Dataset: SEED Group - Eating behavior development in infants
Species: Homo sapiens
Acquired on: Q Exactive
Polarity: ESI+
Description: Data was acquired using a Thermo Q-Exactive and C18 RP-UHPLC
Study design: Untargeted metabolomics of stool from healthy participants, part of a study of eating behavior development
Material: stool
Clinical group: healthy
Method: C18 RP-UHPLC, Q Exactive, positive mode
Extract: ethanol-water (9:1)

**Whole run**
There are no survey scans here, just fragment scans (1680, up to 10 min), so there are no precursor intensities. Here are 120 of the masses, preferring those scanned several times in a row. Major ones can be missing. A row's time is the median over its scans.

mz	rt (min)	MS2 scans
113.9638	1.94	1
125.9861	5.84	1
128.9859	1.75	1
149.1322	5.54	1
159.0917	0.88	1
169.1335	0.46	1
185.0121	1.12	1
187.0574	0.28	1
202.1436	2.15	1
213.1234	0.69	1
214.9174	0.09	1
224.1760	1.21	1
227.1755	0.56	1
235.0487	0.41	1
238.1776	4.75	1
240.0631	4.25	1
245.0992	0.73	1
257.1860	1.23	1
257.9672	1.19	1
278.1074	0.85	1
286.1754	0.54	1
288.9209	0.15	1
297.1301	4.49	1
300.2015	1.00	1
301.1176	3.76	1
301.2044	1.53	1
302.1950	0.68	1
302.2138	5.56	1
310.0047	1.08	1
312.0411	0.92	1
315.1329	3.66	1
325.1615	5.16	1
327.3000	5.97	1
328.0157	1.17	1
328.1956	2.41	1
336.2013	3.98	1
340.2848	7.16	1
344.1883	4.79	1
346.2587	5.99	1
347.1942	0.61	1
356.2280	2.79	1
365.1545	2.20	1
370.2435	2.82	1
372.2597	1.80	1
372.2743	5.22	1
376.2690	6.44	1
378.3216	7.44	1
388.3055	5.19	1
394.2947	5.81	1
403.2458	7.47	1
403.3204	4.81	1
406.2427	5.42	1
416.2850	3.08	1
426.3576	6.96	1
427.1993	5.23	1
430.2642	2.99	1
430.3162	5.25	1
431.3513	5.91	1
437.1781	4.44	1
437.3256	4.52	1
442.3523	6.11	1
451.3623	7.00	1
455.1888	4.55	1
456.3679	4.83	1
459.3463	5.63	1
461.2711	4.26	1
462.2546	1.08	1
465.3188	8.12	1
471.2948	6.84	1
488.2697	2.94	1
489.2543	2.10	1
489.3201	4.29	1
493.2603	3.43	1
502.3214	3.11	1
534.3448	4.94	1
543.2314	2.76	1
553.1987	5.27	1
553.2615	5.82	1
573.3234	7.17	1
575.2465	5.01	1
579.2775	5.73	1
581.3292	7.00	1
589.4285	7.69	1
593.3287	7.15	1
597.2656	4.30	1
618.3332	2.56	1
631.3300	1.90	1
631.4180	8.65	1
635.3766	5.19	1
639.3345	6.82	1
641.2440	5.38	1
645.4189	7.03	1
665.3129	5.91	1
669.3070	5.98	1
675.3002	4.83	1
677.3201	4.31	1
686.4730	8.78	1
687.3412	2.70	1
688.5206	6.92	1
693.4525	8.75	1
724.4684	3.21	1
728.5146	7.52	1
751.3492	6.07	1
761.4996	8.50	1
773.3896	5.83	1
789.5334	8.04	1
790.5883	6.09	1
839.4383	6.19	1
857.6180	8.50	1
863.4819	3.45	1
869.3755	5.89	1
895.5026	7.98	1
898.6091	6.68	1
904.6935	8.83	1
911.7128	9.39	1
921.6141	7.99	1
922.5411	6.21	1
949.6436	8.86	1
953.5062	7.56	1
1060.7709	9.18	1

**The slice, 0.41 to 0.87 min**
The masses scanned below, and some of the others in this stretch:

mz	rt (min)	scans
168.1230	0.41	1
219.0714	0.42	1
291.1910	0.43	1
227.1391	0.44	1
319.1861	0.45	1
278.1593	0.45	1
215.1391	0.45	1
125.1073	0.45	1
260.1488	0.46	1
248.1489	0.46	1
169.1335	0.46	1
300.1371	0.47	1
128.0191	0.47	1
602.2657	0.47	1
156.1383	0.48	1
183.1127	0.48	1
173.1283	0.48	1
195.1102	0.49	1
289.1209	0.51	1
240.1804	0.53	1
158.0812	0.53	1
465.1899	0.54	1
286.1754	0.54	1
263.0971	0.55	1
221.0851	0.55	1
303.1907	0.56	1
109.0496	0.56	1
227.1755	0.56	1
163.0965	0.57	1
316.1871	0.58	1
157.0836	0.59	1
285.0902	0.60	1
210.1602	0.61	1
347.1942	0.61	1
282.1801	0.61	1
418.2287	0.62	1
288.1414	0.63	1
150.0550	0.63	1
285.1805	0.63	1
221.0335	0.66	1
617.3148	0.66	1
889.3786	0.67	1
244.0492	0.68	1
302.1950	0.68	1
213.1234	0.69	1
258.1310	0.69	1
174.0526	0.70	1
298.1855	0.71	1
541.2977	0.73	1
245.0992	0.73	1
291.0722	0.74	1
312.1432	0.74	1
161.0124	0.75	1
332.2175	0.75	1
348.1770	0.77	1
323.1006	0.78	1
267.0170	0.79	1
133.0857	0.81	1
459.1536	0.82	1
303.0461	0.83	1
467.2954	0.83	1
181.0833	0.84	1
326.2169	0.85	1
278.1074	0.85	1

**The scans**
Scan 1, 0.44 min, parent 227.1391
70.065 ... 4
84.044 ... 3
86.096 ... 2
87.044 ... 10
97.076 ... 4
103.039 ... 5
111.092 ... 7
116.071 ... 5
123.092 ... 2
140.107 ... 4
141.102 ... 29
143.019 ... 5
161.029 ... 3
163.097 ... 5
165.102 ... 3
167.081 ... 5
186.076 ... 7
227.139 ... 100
Ion formula probably C11H19N2O3+. (p = 0.80).
Fragment ions: 70.065 C4H8N+; 84.044 C4H6NO+; 86.096 C5H12N+; 87.044 C4H7O2+; 97.076 C5H9N2+; 103.039 C4H7O3+; 111.092 C6H11N2+; 116.071 C5H10NO2+; 123.092 C7H11N2+; 140.107 C8H14NO+; 141.102 C7H13N2O+; 165.102 C9H13N2O+; 167.081 C8H11N2O2+; 227.139 precursor

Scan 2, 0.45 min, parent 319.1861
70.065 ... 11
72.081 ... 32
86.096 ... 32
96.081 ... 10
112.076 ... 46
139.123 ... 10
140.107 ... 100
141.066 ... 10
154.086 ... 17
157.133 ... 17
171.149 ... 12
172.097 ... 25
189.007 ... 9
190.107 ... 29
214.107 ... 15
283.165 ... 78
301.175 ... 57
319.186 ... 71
Ion formula probably C14H27N2O6+. (p = 0.79).
Fragment ions: 70.065 C4H8N+; 72.081 C4H10N+; 86.096 C5H12N+; 96.081 C6H10N+; 112.076 C6H10NO+; 139.123 C8H15N2+; 140.107 C8H14NO+; 141.066 C6H9N2O2+; 154.086 C8H12NO2+; 157.133 C8H17N2O+; 171.149 C9H19N2O+; 172.097 C8H14NO3+; 190.107 C8H16NO4+; 214.107 C10H16NO4+; 283.165 C14H23N2O4+; 301.175 C14H25N2O5+; 319.186 precursor

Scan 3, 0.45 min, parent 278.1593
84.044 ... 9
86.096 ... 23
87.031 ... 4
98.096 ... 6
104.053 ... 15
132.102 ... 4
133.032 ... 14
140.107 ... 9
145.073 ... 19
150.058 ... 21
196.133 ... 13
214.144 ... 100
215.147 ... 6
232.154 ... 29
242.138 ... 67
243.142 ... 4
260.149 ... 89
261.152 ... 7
Likely formula C12H23NO6 ([M+H]+, ion C12H24NO6+). (p = 0.96).
Fragment ions: 84.044 C4H6NO+; 86.096 C5H12N+; 98.096 C6H12N+; 132.102 C6H14NO2+; 140.107 C8H14NO+; 196.133 C11H18NO2+; 214.144 C11H20NO3+; 232.154 C11H22NO4+; 242.138 C12H20NO4+; 260.149 C12H22NO5+

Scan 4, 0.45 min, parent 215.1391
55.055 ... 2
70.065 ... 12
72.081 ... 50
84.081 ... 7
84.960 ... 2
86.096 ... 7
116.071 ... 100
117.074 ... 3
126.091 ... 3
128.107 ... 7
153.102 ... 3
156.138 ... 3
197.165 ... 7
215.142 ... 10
[M+H]+, C10H18N2O3, CC(C)C(N)C(=O)N1CCCC1C(=O)O, Valylproline [level 2].
Fragment ions: 55.055 C4H7+; 70.065 C4H8N+ pyrrolinium (proline/pyrrolidine immonium); 72.081 C4H10N+ valine immonium; 84.081 C5H10N+; 86.096 C5H12N+; 116.071 C5H10NO2+ (piece *N1CCCC1C(=O)O)

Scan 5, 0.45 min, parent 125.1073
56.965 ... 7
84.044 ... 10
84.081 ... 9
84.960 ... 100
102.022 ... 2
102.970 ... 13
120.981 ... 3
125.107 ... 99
The ion is C7H13N2+. This scan alone may not settle the call. Much of the strong signal is not assigned to this ion.

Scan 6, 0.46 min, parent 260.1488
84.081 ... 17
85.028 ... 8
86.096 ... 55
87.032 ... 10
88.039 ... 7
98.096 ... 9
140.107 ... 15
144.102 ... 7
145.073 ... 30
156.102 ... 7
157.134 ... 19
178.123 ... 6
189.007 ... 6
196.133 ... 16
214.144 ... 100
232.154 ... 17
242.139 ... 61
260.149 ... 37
Elutes with scan 3, and the two masses fit one molecule, C12H23NO6, as [M+H]+ there and [M+H-H2O]+ here. That would make the ion C12H22NO5+.
Fragment ions: 84.081 C5H10N+; 85.028 C4H5O2+; 86.096 C5H12N+; 88.039 C3H6NO2+; 98.096 C6H12N+; 140.107 C8H14NO+; 144.102 C7H14NO2+; 156.102 C8H14NO2+; 178.123 C11H16NO+; 196.133 C11H18NO2+; 214.144 C11H20NO3+; 232.154 C11H22NO4+; 242.139 C12H20NO4+; 260.149 precursor

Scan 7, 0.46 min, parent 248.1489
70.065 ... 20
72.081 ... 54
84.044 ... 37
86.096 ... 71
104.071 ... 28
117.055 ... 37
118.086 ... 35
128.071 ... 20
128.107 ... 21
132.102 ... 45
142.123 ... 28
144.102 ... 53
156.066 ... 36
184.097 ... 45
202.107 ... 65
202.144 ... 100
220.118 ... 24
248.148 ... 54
Likely formula C11H21NO5 ([M+H]+, ion C11H22NO5+). (p = 0.98).
Fragment ions: 70.065 C4H8N+; 72.081 C4H10N+; 84.044 C4H6NO+; 86.096 C5H12N+; 104.071 C4H10NO2+; 117.055 C5H9O3+; 118.086 C5H12NO2+; 128.071 C6H10NO2+; 128.107 C7H14NO+; 132.102 C6H14NO2+; 142.123 C8H16NO+; 144.102 C7H14NO2+; 184.097 C9H14NO3+; 202.107 C9H16NO4+; 202.144 C10H20NO3+; 220.118 C9H18NO5+; 248.148 precursor

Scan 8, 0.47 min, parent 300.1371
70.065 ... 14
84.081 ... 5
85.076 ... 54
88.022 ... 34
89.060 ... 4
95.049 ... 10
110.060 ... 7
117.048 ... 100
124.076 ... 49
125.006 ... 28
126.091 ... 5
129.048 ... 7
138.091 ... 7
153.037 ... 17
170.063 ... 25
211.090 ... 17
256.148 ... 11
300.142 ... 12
Likely formula C13H21N3O3S ([M+H]+, ion C13H22N3O3S+). (p = 0.86).
Fragment ions: 70.065 C4H8N+; 84.081 C5H10N+; 85.076 C4H9N2+; 88.022 C3H6NS+; 95.049 C6H7O+; 110.060 C6H8NO+; 117.048 C4H9N2S+; 124.076 C7H10NO+; 125.006 C6H5OS+; 126.091 C7H12NO+; 129.048 C5H9N2S+; 138.091 C8H12NO+; 153.037 C8H9OS+; 170.063 C8H12NOS+; 211.090 C10H15N2OS+; 256.148 C12H22N3OS+

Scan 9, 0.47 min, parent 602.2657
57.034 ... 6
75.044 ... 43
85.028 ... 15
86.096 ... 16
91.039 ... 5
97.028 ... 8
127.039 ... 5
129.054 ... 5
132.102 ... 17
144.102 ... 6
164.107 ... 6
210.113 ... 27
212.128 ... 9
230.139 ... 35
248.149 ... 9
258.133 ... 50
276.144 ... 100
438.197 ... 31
The ion is C24H44NO16+. (p = 0.92).
Fragment ions: 57.034 C3H5O+; 75.044 C3H7O2+; 85.028 C4H5O2+; 86.096 C5H12N+; 91.039 C3H7O3+; 97.028 C5H5O2+; 127.039 C6H7O3+; 129.054 C6H9O3+; 132.102 C6H14NO2+; 144.102 C7H14NO2+; 164.107 C10H14NO+; 210.113 C11H16NO3+; 212.128 C11H18NO3+; 230.139 C11H20NO4+; 248.149 C11H22NO5+; 258.133 C12H20NO5+; 276.144 C12H22NO6+; 438.197 C18H32NO11+

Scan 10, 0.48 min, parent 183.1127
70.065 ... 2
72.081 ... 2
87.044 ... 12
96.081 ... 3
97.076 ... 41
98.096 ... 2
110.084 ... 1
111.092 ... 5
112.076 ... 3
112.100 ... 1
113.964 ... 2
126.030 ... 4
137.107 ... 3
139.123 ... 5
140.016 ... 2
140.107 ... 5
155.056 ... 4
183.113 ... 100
The ion is C9H15N2O2+. (p = 0.98).
Fragment ions: 72.081 C4H10N+; 87.044 C4H7O2+; 96.081 C6H10N+; 97.076 C5H9N2+; 98.096 C6H12N+; 111.092 C6H11N2+; 112.076 C6H10NO+; 137.107 C8H13N2+; 139.123 C8H15N2+; 140.107 C8H14NO+; 183.113 precursor

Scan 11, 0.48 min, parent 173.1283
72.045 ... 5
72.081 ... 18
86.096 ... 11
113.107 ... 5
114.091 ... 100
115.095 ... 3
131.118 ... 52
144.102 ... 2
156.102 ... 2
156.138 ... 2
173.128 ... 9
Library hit: N-(4-acetamidobutyl)acetamide; C8H16N2O2; [M+H]+; CC(=O)NCCCCNC(C)=O.
Fragment ions: 72.045 C3H6NO+; 72.081 C4H10N+; 86.096 C5H12N+; 113.107 C6H13N2+; 114.091 C6H12NO+ (piece *CCCCNC(C)=O); 131.118 C6H15N2O+; 173.128 precursor

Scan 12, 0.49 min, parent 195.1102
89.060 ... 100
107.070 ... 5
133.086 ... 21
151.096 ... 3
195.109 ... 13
Comes out with scan 11, and the two masses fit one molecule, C8H16N2O2, as [M+H]+ there and [M+Na]+ here. Without that clue: Small ions: 89.060 C4H9O2+. Commonly read as 89.060 (polyethylene glycol unit), though other structures fit.

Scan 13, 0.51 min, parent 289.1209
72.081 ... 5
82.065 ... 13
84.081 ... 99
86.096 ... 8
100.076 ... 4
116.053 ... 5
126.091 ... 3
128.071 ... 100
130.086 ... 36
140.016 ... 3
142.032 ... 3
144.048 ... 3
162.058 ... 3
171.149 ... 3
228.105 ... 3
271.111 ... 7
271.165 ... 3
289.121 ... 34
Ion formula probably C12H21N2O4S+. This ion alone may not settle the call. (p = 0.65).
Fragment ions: 72.081 C4H10N+; 82.065 C5H8N+; 84.081 C5H10N+; 86.096 C5H12N+; 116.053 C5H10NS+; 128.071 C6H10NO2+; 130.086 C6H12NO2+; 271.111 C12H19N2O3S+; 289.121 precursor

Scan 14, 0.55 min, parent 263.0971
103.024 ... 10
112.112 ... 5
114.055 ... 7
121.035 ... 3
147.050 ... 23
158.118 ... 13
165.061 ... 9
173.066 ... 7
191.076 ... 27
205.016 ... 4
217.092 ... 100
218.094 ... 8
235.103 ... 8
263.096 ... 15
Neutral losses: CH2O2 to 217.092.

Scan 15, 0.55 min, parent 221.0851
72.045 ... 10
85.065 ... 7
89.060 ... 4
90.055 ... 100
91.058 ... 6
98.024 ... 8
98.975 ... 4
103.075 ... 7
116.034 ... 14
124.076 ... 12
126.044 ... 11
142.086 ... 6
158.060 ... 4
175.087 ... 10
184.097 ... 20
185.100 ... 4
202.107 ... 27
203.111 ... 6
Small ions: 103.075 C5H11O2+, 85.065 C5H9O+.

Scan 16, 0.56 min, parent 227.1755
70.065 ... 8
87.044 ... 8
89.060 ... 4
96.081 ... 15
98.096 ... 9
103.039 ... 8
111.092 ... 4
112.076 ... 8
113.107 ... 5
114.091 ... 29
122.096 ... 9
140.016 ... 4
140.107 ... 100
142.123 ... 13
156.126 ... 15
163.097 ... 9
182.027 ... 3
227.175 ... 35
Likely formula C12H22N2O2 ([M+H]+, ion C12H23N2O2+). (p = 0.86).
Fragment ions: 70.065 C4H8N+; 87.044 C4H7O2+; 96.081 C6H10N+; 98.096 C6H12N+; 111.092 C6H11N2+; 112.076 C6H10NO+; 113.107 C6H13N2+; 114.091 C6H12NO+; 122.096 C8H12N+; 140.107 C8H14NO+; 142.123 C8H16NO+; 227.175 precursor

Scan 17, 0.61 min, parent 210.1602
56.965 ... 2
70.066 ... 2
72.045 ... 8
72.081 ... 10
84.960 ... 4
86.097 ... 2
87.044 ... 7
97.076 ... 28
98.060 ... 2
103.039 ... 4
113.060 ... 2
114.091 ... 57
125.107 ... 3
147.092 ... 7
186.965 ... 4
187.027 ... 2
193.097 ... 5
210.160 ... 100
Ion formula probably C11H20N3O+. (p = 0.81).
Fragment ions: 72.045 C3H6NO+; 72.081 C4H10N+; 97.076 C5H9N2+; 98.060 C5H8NO+; 114.091 C6H12NO+; 125.107 C7H13N2+; 147.092 C9H11N2+; 210.160 precursor

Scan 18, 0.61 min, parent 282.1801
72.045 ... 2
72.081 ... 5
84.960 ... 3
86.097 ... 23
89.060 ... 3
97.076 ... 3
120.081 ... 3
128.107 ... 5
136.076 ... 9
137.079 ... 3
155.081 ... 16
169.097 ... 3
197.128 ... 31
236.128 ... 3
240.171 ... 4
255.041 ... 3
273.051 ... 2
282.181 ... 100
Ion formula probably C14H24N3O3+. (p = 0.51).
Fragment ions: 72.045 C3H6NO+; 72.081 C4H10N+; 86.097 C5H12N+; 97.076 C5H9N2+; 120.081 C8H10N+; 128.107 C7H14NO+; 136.076 C8H10NO+; 155.081 C7H11N2O2+; 169.097 C8H13N2O2+; 197.128 C10H17N2O2+; 236.128 C13H18NO3+; 240.171 C12H22N3O2+; 282.181 precursor

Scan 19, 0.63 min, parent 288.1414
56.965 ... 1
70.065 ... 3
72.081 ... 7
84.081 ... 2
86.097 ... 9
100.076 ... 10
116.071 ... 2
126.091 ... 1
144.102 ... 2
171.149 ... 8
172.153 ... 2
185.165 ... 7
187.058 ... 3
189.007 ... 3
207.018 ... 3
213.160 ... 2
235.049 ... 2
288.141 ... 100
Small ions: 144.102 C7H14NO2+, 126.091 C7H12NO+, 116.071 C5H10NO2+, 100.076 C5H10NO+, 86.097 C5H12N+, 84.081 C5H10N+, 72.081 C4H10N+, 70.065 C4H8N+. Commonly read as 86.097 (leucine or isoleucine immonium), 84.081 (lysine or pipecolate immonium), 70.065 (proline immonium), though other structures fit.

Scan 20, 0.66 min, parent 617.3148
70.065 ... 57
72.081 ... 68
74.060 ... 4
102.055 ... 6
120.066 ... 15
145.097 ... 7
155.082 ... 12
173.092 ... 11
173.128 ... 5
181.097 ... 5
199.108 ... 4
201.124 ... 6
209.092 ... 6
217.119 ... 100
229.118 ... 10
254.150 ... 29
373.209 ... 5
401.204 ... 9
Small ions: 173.128 C8H17N2O2+, 173.092 C7H13N2O3+, 155.082 C7H11N2O2+, 145.097 C6H13N2O2+, 120.066 C4H10NO3+, 102.055 C4H8NO2+, 72.081 C4H10N+, 70.065 C4H8N+. Commonly read as 70.065 (proline immonium), though other structures fit.

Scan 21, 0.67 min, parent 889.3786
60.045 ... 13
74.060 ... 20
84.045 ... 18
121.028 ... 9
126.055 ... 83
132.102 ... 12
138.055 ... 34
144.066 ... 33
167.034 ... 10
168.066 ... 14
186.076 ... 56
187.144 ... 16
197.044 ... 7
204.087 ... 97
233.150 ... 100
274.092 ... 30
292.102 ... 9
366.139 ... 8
Ion formula probably C35H61N4O22+. (p = 0.71).
Fragment ions: 60.045 C2H6NO+; 74.060 C3H8NO+; 84.045 C4H6NO+; 121.028 C7H5O2+; 126.055 C6H8NO2+; 132.102 C6H14NO2+; 138.055 C7H8NO2+; 144.066 C6H10NO3+; 167.034 C8H7O4+; 168.066 C8H10NO3+; 186.076 C8H12NO4+; 187.144 C9H19N2O2+; 197.044 C9H9O5+; 204.087 C8H14NO5+; 233.150 C10H21N2O4+; 274.092 C11H16NO7+; 292.102 C11H18NO8+; 366.139 C14H24NO10+

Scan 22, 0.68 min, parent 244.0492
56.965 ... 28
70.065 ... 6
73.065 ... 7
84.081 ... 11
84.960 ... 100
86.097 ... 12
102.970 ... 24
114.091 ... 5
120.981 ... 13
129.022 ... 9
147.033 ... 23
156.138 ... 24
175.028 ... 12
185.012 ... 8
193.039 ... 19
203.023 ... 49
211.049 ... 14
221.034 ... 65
Small ions: 86.097 C5H12N+, 84.081 C5H10N+, 73.065 C4H9O+, 70.065 C4H8N+.

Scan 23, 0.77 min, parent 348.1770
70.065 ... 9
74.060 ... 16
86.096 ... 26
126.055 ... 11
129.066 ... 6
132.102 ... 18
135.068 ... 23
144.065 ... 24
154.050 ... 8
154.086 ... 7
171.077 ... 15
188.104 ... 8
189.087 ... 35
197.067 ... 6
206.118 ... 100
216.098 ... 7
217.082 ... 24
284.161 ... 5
Ion formula probably C14H26N3O7+. (p = 0.59).
Fragment ions: 70.065 C4H8N+; 74.060 C3H8NO+; 86.096 C5H12N+; 126.055 C6H8NO2+; 129.066 C5H9N2O2+; 132.102 C6H14NO2+; 135.068 C8H9NO+•; 144.065 C6H10NO3+; 154.050 C7H8NO3+; 154.086 C8H12NO2+; 171.077 C7H11N2O3+; 188.104 C7H14N3O3+; 189.087 C7H13N2O4+; 206.118 C12H16NO2+; 216.098 C8H14N3O4+; 217.082 C8H13N2O5+; 284.161 C13H22N3O4+
Candidates for C14H25N3O7 [M+H]+, with the chance of each: Ser-Glu-Ile, CCC(C)C(NC(=O)C(CCC(=O)O)NC(=O)C(N)CO)C(=O)O: 0.12; Ser-Glu-Leu, CC(C)CC(NC(=O)C(CCC(=O)O)NC(=O)C(N)CO)C(=O)O: 0.07; Thr-Asp-Ile, CCC(C)C(NC(=O)C(CC(=O)O)NC(=O)C(N)C(C)O)C(=O)O: 0.04; Asp-Thr-Ile, CCC(C)C(NC(=O)C(NC(=O)C(N)CC(=O)O)C(C)O)C(=O)O: 0.03; something else: 0.74

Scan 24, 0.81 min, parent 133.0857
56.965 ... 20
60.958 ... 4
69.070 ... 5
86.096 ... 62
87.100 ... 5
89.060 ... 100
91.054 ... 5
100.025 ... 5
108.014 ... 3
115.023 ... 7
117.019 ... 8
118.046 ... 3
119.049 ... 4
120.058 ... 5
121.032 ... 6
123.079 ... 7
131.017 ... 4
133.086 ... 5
Small ions: 89.060 C4H9O2+, 69.070 C5H9+. Commonly read as 89.060 (polyethylene glycol unit), though other structures fit.

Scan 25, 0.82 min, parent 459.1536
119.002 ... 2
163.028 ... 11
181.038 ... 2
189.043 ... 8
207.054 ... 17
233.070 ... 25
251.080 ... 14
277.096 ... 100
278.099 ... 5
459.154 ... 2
Ion formula probably C18H27N4O8S+. This ion alone may not settle the call. (p = 0.70).
Fragment ions: 189.043 C5H9N4O2S+; 207.054 C5H11N4O3S+; 233.070 C7H13N4O3S+; 251.080 C7H15N4O4S+; 277.096 C9H17N4O4S+; 459.154 precursor

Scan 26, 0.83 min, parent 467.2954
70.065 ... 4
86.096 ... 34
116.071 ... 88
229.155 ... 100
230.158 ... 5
Ranked ion formulas (unconfirmed): C21H43N2O9+, score 0.38. Small ions: 116.071 C5H10NO2+, 86.096 C5H12N+. Commonly read as 86.096 (leucine or isoleucine immonium), though other structures fit.

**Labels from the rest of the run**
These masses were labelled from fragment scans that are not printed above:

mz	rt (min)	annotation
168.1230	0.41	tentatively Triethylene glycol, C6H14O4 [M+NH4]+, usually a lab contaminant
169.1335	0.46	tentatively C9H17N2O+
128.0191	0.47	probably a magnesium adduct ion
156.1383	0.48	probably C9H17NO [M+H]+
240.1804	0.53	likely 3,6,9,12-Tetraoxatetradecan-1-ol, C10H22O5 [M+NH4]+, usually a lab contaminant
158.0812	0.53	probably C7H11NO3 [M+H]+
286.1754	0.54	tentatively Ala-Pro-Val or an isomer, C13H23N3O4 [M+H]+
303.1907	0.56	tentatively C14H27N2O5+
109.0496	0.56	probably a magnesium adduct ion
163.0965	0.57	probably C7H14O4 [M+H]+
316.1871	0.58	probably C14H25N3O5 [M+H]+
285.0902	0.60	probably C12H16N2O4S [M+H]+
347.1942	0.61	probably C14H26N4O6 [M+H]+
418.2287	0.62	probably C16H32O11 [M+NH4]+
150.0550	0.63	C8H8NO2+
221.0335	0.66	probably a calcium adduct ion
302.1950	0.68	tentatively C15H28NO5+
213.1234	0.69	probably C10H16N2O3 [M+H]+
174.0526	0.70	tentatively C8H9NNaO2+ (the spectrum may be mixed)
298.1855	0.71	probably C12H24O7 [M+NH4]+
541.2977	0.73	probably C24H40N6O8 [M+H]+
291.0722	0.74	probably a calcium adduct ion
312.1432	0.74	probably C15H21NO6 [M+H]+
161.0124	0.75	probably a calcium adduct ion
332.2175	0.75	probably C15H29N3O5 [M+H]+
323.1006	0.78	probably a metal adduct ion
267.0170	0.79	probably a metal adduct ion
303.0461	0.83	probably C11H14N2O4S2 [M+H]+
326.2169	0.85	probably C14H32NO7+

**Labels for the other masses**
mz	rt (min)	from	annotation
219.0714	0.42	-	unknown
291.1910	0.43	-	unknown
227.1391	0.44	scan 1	tentatively C11H19N2O3+
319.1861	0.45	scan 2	tentatively C14H27N2O6+
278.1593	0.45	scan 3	probably C12H23NO6 [M+H]+
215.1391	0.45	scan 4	putatively Valylproline, C10H18N2O3 [M+H]+
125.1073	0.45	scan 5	probably C7H13N2+ (the spectrum may be mixed)
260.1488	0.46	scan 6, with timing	probably [M+H-H2O]+ of the molecule that gives 278.1593 (C12H23NO6)
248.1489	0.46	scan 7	probably C11H21NO5 [M+H]+
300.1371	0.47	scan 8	probably C13H21N3O3S [M+H]+
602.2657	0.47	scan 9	C24H44NO16+
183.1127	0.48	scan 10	C9H15N2O2+
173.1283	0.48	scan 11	putatively N-(4-acetamidobutyl)acetamide, C8H16N2O2 [M+H]+
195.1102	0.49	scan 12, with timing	probably [M+Na]+ of the molecule that gives 173.1283 (putatively N-(4-acetamidobutyl)acetamide)
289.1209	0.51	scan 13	tentatively C12H21N2O4S+
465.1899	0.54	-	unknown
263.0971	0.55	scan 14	unknown
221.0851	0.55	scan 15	unknown
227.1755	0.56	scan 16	probably C12H22N2O2 [M+H]+
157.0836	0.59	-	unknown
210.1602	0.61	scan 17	tentatively C11H20N3O+
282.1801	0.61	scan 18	tentatively C14H24N3O3+
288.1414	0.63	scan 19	unknown
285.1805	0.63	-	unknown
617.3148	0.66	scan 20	unknown
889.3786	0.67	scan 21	tentatively C35H61N4O22+
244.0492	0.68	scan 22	unknown
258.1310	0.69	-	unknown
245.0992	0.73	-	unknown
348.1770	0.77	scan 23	tentatively C14H26N3O7+
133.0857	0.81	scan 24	unknown
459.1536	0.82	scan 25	tentatively C18H27N4O8S+
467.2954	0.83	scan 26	unknown
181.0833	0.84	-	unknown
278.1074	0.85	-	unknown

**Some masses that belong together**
- At 0.45 min, 2 masses probably come from one molecule, C12H23NO6: 278.1593 [M+H]+ and 260.1488 [M+H-H2O]+.
- At 0.48 min, 2 masses probably come from one molecule, putatively N-(4-acetamidobutyl)acetamide (C8H16N2O2): 173.1283 [M+H]+ and 195.1102 [M+Na]+.